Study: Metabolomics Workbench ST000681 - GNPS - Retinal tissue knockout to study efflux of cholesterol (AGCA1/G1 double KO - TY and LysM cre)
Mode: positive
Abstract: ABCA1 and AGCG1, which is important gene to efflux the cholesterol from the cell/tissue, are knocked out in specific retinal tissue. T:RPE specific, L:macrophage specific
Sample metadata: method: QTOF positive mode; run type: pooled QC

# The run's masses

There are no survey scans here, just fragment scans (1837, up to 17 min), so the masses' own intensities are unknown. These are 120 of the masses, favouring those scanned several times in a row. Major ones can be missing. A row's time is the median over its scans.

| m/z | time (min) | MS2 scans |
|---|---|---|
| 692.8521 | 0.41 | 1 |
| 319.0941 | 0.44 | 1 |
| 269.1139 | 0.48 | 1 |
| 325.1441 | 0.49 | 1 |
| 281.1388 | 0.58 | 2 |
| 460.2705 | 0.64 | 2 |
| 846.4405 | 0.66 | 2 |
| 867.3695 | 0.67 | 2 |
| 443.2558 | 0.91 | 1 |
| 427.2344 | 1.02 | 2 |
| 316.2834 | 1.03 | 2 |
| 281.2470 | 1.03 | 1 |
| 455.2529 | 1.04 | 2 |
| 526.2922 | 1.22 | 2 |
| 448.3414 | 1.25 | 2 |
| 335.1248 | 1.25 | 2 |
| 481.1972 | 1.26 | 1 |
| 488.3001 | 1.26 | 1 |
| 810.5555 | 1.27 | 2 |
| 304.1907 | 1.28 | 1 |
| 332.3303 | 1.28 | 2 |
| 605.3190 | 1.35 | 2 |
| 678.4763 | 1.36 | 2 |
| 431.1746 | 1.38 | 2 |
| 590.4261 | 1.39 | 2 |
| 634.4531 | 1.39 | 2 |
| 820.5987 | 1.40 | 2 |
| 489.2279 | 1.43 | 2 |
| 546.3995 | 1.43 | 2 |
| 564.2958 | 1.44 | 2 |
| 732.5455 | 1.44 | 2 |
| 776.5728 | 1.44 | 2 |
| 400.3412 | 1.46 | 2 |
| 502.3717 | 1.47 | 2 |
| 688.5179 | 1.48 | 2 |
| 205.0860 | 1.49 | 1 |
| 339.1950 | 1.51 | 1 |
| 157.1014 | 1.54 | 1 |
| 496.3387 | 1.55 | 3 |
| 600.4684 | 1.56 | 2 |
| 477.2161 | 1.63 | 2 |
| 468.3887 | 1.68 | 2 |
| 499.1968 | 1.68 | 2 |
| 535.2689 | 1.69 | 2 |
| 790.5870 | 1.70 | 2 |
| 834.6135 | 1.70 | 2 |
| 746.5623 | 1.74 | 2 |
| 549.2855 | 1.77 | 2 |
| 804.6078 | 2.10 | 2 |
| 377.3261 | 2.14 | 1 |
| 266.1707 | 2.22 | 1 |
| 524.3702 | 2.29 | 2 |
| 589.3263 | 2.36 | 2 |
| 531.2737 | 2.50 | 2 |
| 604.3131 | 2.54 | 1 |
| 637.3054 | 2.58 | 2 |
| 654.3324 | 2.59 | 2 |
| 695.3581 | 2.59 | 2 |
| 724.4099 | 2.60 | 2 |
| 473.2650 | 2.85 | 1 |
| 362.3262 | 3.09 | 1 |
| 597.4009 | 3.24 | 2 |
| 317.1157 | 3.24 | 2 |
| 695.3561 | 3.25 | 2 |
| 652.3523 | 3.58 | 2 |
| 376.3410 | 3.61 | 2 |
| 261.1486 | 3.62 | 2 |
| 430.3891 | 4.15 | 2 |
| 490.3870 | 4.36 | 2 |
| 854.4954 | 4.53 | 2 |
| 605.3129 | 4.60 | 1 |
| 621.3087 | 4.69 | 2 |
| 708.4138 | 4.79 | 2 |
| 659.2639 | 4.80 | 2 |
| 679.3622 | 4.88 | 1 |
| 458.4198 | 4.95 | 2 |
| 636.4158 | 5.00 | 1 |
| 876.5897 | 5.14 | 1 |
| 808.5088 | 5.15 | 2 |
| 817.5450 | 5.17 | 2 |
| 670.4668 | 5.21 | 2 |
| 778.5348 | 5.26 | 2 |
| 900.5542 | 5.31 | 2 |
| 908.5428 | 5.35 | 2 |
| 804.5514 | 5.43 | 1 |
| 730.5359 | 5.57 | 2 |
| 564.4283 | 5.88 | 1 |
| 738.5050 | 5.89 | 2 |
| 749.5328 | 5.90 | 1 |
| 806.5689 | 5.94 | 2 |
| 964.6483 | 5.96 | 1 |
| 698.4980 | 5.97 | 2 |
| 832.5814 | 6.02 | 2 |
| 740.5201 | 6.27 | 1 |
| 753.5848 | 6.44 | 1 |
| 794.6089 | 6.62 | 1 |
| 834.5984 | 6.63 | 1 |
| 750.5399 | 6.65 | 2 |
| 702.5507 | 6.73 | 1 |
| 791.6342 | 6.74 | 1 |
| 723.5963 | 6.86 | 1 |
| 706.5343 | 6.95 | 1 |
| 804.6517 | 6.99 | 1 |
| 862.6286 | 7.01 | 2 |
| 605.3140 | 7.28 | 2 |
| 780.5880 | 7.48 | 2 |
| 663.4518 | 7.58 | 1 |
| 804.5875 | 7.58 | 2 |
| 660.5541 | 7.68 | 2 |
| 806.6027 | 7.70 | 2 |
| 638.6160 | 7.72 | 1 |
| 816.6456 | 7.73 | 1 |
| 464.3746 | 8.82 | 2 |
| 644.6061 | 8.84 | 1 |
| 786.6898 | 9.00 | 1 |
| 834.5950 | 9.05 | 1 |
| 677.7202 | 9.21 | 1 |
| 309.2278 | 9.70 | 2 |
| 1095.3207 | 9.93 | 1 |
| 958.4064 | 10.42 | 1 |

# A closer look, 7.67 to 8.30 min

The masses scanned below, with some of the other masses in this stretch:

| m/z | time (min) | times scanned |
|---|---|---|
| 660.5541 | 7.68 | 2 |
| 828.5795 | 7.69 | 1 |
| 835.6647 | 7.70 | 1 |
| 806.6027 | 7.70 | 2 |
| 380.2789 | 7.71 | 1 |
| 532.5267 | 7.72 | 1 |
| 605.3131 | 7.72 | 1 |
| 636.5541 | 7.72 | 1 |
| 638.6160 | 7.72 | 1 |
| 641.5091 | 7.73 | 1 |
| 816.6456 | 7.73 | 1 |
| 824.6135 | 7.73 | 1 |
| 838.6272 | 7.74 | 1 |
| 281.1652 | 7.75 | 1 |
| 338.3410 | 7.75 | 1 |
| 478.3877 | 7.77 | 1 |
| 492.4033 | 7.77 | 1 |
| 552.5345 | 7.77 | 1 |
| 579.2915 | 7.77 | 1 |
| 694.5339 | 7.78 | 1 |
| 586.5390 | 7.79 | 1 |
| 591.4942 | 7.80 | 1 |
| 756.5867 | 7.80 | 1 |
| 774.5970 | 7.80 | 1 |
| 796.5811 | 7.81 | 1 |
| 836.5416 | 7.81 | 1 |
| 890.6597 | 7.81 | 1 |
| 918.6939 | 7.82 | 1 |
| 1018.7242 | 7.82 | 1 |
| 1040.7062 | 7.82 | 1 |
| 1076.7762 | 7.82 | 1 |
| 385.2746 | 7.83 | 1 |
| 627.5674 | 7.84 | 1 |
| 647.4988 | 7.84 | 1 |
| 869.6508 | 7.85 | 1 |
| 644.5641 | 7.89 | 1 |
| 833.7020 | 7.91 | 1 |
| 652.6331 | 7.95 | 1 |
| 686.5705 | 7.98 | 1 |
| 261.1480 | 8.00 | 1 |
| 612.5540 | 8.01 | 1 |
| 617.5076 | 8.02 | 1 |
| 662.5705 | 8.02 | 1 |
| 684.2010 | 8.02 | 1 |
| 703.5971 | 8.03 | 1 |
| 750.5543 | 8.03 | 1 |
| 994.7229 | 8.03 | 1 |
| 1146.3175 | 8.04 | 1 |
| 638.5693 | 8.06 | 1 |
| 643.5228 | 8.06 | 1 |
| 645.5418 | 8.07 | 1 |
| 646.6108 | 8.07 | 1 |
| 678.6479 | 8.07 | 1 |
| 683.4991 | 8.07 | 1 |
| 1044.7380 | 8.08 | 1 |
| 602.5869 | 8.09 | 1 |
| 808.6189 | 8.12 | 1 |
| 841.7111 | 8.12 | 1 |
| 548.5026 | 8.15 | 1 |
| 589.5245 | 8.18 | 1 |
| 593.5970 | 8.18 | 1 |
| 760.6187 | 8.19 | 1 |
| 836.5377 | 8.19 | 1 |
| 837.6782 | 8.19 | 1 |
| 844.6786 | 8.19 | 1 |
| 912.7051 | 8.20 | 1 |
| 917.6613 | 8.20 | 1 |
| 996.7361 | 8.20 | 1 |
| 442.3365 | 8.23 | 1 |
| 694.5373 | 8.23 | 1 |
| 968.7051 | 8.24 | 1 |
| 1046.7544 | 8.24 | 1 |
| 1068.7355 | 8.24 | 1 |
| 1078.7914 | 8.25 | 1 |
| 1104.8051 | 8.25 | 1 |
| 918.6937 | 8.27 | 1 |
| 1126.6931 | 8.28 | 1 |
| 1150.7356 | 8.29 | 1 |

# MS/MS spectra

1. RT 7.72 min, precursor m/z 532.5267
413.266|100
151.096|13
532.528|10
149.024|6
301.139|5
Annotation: Tentative composition C32H70NO4+. A better scan would help confirm this. Some main peaks are unassigned, so the spectrum may be mixed.

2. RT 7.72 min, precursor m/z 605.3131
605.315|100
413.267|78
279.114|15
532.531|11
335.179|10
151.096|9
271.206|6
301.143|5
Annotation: Tentative composition C33H51O6P2+. The call may need more than this one scan.

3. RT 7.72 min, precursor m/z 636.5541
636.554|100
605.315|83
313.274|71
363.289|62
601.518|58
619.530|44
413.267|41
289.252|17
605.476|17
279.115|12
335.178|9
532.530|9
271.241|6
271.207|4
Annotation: The fragments point to diacylglycerol: DG 16:0_20:3, C39H70O5, [M+NH4]+.

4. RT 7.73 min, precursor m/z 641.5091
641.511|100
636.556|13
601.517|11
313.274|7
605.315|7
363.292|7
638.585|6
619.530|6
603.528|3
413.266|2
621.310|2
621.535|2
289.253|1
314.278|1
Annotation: Appears at about the same time as scan 3, and together they fit one molecule, C39H70O5, as [M+NH4]+ there and [M+Na]+ here. So this ion is probably C39H70NaO5+.

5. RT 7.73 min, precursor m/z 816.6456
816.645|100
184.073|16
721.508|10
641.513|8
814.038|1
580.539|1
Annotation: Fragment formulas: 641.513 C34H74O8P+, 184.073 C5H15NO4P+. Lipid: PC 38:1 (C46H90NO8P, [M+H]+). Only the total of carbons and double bonds is known.

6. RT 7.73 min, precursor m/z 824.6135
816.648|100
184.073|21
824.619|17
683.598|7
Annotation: Fragment formulas: 683.598 C45H79O4+, 184.073 C5H15NO4P+. Tentative composition C47H87NO8P+. Some main peaks are unassigned, so the spectrum may be mixed.

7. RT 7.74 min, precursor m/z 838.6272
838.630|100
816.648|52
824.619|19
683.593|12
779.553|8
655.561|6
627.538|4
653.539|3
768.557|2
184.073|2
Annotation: Comes out with scan 5, and the two masses fit one molecule, C46H90NO8P, as [M+H]+ there and [M+Na]+ here. The ion is then C46H90NNaO8P+.

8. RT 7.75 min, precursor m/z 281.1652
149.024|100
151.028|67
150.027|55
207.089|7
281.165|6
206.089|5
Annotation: Composition C16H23O4+; not identified further. What was isolated is the M+2 isotope of that ion.

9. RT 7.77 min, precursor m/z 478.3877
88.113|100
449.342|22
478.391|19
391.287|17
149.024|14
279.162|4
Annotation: Tentative composition C29H52NO4+. A better scan would help confirm this.

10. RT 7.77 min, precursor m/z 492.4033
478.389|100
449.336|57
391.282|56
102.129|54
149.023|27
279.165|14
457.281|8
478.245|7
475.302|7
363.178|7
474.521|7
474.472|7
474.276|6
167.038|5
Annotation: Composition C30H54NO4+; not identified further. A better scan would help confirm this.

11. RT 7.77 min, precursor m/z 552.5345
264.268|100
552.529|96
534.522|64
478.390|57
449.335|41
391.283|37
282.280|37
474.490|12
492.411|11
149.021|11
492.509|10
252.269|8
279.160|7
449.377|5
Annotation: ceramide; Cer 18:1;O2/17:0; C35H69NO3; [M+H]+.

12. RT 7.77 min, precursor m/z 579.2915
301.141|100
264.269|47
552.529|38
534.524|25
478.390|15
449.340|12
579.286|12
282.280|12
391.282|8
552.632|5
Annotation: Tentative composition C32H44NaO8+. Some main peaks are unassigned, so the spectrum may be mixed.

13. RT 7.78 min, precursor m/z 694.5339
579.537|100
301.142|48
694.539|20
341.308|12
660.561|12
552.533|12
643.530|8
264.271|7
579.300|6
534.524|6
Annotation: Tentative composition C37H77NO8P+.

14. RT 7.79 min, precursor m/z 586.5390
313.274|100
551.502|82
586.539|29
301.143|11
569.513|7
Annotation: Assigned ions: 569.513 C35H69O5+, 551.502 C35H67O4+, 313.274 C19H37O3+. DG 16:0_16:0, C35H68O5, [M+NH4]+; diacylglycerol by its class-specific fragments.

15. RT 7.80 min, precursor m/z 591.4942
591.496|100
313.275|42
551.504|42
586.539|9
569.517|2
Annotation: Elutes with scan 14, and the two masses fit one molecule, C35H68O5, as [M+NH4]+ there and [M+Na]+ here. So this ion is probably C35H68NaO5+.

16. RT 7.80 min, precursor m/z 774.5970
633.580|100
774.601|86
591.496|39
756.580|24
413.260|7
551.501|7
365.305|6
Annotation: PE 38:1, C43H84NO8P, [M+H]+; phosphatidylethanolamine by its class-specific fragments. Only the total of carbons and double bonds is known.

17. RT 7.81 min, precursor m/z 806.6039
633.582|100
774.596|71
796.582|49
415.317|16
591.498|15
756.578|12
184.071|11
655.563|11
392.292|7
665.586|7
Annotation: Tentative composition C47H85NO7P+.

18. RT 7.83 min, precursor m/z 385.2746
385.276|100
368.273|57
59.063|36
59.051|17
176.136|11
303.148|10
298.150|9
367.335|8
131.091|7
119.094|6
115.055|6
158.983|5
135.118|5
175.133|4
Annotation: Tentative composition C25H37O3+. Possibly formed in the source.

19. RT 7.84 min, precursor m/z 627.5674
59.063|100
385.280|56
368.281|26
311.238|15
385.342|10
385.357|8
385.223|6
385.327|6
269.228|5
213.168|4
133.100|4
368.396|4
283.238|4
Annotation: Tentative composition C37H75N2O5+. Another ion of the same compound would help confirm this.

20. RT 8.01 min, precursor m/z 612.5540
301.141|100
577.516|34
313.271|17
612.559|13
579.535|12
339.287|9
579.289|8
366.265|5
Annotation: Composition C37H74NO5+; not identified further. A better scan would help confirm this.

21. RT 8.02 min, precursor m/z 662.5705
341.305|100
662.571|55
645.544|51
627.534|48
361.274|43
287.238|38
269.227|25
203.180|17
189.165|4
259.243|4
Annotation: Fragment formulas: 645.544 C41H73O5+, 627.534 C41H71O4+, 361.274 C23H37O3+, 341.305 C21H41O3+. The fragments point to diacylglycerol: DG 18:0_20:4, C41H72O5, [M+NH4]+. Chain lengths come from the fragments; sn-positions and double-bond positions are open.

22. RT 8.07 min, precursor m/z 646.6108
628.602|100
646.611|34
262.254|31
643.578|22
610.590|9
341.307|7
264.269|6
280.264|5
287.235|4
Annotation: Assigned product ions: 628.602 C42H78NO2+, 610.590 C42H76NO+, 262.254 C18H32N+. Composition C42H80NO3+; not identified further. (p = 0.99) Class: Sphingolipids.

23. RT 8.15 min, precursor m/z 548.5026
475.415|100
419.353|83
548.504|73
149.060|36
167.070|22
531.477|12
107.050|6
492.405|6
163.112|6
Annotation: Composition C35H66NO3+; not identified further. (p = 1.00) Class: Fatty Acyls.

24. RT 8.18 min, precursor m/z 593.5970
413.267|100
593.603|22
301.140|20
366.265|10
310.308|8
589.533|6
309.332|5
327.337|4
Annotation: Tentative composition C38H77N2O2+. Some main peaks are unassigned, so the spectrum may be mixed.

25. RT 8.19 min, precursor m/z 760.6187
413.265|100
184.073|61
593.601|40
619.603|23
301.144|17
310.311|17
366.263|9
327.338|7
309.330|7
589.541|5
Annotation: Neutral losses: C2H8NO4P to 619.603. Assigned ions: 619.603 C41H79O3+, 413.265 C19H42O7P+, 366.263 C21H36NO4+, 310.311 C20H40NO+, 184.073 C5H15NO4P+. Tentative composition C43H87NO7P+. (p = 0.81) Class: Glycerophospholipids.

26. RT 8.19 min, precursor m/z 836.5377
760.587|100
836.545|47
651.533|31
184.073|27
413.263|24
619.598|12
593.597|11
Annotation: Lipid: PS 40:6 (C46H78NO10P, [M+H]+). Only the total of carbons and double bonds is known.

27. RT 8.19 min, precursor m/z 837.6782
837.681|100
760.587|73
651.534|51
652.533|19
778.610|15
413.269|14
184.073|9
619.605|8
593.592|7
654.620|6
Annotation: Neutral losses: C3H9N to 778.610. Tentative composition C47H95N2NaO6P+.

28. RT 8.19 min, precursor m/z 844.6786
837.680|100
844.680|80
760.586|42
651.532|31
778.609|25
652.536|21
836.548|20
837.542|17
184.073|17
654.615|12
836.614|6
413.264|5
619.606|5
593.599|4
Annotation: Peaks explained: 760.586 C42H83NO8P+, 651.532 C36H76O7P+. Tentative composition C48H95NO8P+.

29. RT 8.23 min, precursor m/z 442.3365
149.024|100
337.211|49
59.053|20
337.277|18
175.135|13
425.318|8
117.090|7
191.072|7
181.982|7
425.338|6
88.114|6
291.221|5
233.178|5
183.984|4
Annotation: Tentative composition C21H48NO8+. The call may need more than this one scan.

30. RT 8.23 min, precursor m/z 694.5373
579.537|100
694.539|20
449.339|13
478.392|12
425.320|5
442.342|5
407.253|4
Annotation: Composition C37H77NO8P+; not identified further.

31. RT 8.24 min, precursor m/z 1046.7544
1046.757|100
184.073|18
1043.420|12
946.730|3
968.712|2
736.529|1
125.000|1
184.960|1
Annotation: Neutral losses: C6H6 to 968.712. C64H105NO8P+; most likely C64H104NO8P as [M+H]+. No structure assigned. (p = 0.79)

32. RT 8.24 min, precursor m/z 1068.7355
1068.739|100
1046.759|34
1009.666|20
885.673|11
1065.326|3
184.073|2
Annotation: Comes out with scan 31, and the two masses fit one molecule, C64H104NO8P, as [M+H]+ there and [M+Na]+ here. So this ion is probably C64H104NNaO8P+.

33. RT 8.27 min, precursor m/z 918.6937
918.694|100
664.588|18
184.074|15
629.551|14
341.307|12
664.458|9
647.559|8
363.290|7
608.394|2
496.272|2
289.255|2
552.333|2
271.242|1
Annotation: Assigned ions: 664.588 C41H78NO5+, 629.551 C41H73O4+, 184.074 C5H15NO4P+. phosphatidylcholine; PC 46:6; C54H96NO8P; [M+H]+.

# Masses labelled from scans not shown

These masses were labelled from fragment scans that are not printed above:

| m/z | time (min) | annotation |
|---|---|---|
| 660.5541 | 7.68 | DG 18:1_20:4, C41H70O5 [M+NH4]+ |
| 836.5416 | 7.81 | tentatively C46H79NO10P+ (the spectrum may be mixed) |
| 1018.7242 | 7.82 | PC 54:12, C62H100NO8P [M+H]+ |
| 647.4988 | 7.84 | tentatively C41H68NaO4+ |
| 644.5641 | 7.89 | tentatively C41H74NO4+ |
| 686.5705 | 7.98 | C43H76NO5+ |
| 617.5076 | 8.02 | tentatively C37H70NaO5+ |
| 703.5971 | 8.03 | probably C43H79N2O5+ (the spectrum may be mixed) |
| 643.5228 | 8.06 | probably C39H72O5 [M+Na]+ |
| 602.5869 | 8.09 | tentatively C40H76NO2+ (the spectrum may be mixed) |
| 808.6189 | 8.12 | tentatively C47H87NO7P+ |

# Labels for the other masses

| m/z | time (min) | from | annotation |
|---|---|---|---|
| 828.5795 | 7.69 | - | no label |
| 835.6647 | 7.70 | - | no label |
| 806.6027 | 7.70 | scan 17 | tentatively C47H85NO7P+ |
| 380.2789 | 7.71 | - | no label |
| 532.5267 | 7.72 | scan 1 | tentatively C32H70NO4+ (the spectrum may be mixed) |
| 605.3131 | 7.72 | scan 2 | tentatively C33H51O6P2+ |
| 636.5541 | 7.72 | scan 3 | DG 16:0_20:3, C39H70O5 [M+NH4]+ |
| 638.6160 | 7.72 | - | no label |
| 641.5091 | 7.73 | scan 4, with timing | probably [M+Na]+ of the molecule that gives 636.5541 (DG 16:0_20:3) |
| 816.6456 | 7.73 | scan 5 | PC 38:1, C46H90NO8P [M+H]+ |
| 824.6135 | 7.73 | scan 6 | tentatively C47H87NO8P+ (the spectrum may be mixed) |
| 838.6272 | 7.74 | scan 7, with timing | probably [M+Na]+ of the molecule that gives 816.6456 (PC 38:1) |
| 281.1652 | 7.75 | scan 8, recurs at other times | perhaps an isotope peak of C16H23O4+ (perhaps background, or a peak's tail) |
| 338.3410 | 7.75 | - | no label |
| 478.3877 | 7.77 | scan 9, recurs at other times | tentatively C29H52NO4+ (perhaps background, or a peak's tail) |
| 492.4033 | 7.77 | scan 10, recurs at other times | probably C30H54NO4+ (perhaps background, or a peak's tail) |
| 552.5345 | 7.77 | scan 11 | Cer 18:1;O2/17:0, C35H69NO3 [M+H]+ |
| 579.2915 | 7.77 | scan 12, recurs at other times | tentatively C32H44NaO8+ (the spectrum may be mixed) (perhaps background, or a peak's tail) |
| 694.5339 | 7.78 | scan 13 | tentatively C37H77NO8P+ |
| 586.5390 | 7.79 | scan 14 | DG 16:0_16:0, C35H68O5 [M+NH4]+ |
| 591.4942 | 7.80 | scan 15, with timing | probably [M+Na]+ of the molecule that gives 586.5390 (DG 16:0_16:0) |
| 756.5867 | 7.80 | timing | probably [M+H-H2O]+ of the molecule that gives 774.5970 (PE 38:1) |
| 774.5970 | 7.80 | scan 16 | PE 38:1, C43H84NO8P [M+H]+ |
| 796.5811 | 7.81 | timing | probably [M+Na]+ of the molecule that gives 774.5970 (PE 38:1) |
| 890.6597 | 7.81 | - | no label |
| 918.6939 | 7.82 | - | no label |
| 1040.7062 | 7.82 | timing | probably [M+Na]+ of the molecule that gives 1018.7242 (PC 54:12) |
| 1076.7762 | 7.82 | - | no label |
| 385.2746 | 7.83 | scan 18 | tentatively C25H37O3+ |
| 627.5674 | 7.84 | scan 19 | tentatively C37H75N2O5+ |
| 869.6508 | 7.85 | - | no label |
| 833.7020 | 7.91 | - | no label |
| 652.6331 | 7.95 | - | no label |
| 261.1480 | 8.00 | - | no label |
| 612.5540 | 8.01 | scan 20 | probably C37H74NO5+ |
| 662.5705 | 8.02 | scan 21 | DG 18:0_20:4, C41H72O5 [M+NH4]+ |
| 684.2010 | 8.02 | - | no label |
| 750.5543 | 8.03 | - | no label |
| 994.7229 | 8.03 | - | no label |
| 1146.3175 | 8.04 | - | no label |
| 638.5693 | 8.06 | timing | probably [M+NH4]+ of the molecule that gives 643.5228 (C39H72O5) |
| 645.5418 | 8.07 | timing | probably [M+H]+ of the molecule that gives 662.5705 (DG 18:0_20:4) |
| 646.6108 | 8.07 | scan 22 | C42H80NO3+ |
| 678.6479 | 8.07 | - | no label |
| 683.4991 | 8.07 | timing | probably [M+K]+ of the molecule that gives 662.5705 (DG 18:0_20:4) |
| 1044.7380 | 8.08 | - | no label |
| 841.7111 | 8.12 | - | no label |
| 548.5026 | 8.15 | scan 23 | C35H66NO3+ |
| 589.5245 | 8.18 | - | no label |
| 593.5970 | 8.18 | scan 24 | tentatively C38H77N2O2+ (the spectrum may be mixed) |
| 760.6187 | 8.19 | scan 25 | tentatively C43H87NO7P+ |
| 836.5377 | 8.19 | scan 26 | PS 40:6, C46H78NO10P [M+H]+ |
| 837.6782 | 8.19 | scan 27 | tentatively C47H95N2NaO6P+ |
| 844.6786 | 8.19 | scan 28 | tentatively C48H95NO8P+ |
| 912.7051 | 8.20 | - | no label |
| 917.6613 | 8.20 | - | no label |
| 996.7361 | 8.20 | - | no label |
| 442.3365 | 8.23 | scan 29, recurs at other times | tentatively C21H48NO8+ (perhaps background, or a peak's tail) |
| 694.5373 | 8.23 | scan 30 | probably C37H77NO8P+ |
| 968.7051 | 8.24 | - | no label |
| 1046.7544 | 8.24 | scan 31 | probably C64H104NO8P [M+H]+ |
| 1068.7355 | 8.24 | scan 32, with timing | probably [M+Na]+ of the molecule that gives 1046.7544 (C64H104NO8P) |
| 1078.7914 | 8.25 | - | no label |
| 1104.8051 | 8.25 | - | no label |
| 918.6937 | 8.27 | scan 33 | PC 46:6, C54H96NO8P [M+H]+ |
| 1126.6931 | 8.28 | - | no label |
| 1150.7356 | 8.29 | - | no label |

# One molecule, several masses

- At 7.72 min, 2 masses probably come from one molecule, DG 16:0_20:3 (C39H70O5): 636.5541 [M+NH4]+ and 641.5091 [M+Na]+.
- At 7.73 min, 2 masses probably come from one molecule, PC 38:1 (C46H90NO8P): 816.6456 [M+H]+ and 838.6272 [M+Na]+.
- At 7.79 min, 2 masses probably come from one molecule, DG 16:0_16:0 (C35H68O5): 586.5390 [M+NH4]+ and 591.4942 [M+Na]+.
- At 7.80 min, 3 masses probably come from one molecule, PE 38:1 (C43H84NO8P): 774.5970 [M+H]+, 796.5811 [M+Na]+ and 756.5867 [M+H-H2O]+.
- At 7.82 min, 2 masses probably come from one molecule, PC 54:12 (C62H100NO8P): 1018.7242 [M+H]+ and 1040.7062 [M+Na]+.
- At 8.02 min, 3 masses probably come from one molecule, DG 18:0_20:4 (C41H72O5): 662.5705 [M+NH4]+, 645.5418 [M+H]+ and 683.4991 [M+K]+.
- At 8.06 min, 2 masses probably come from one molecule, C39H72O5: 643.5228 [M+Na]+ and 638.5693 [M+NH4]+.
- At 8.24 min, 2 masses probably come from one molecule, C64H104NO8P: 1046.7544 [M+H]+ and 1068.7355 [M+Na]+.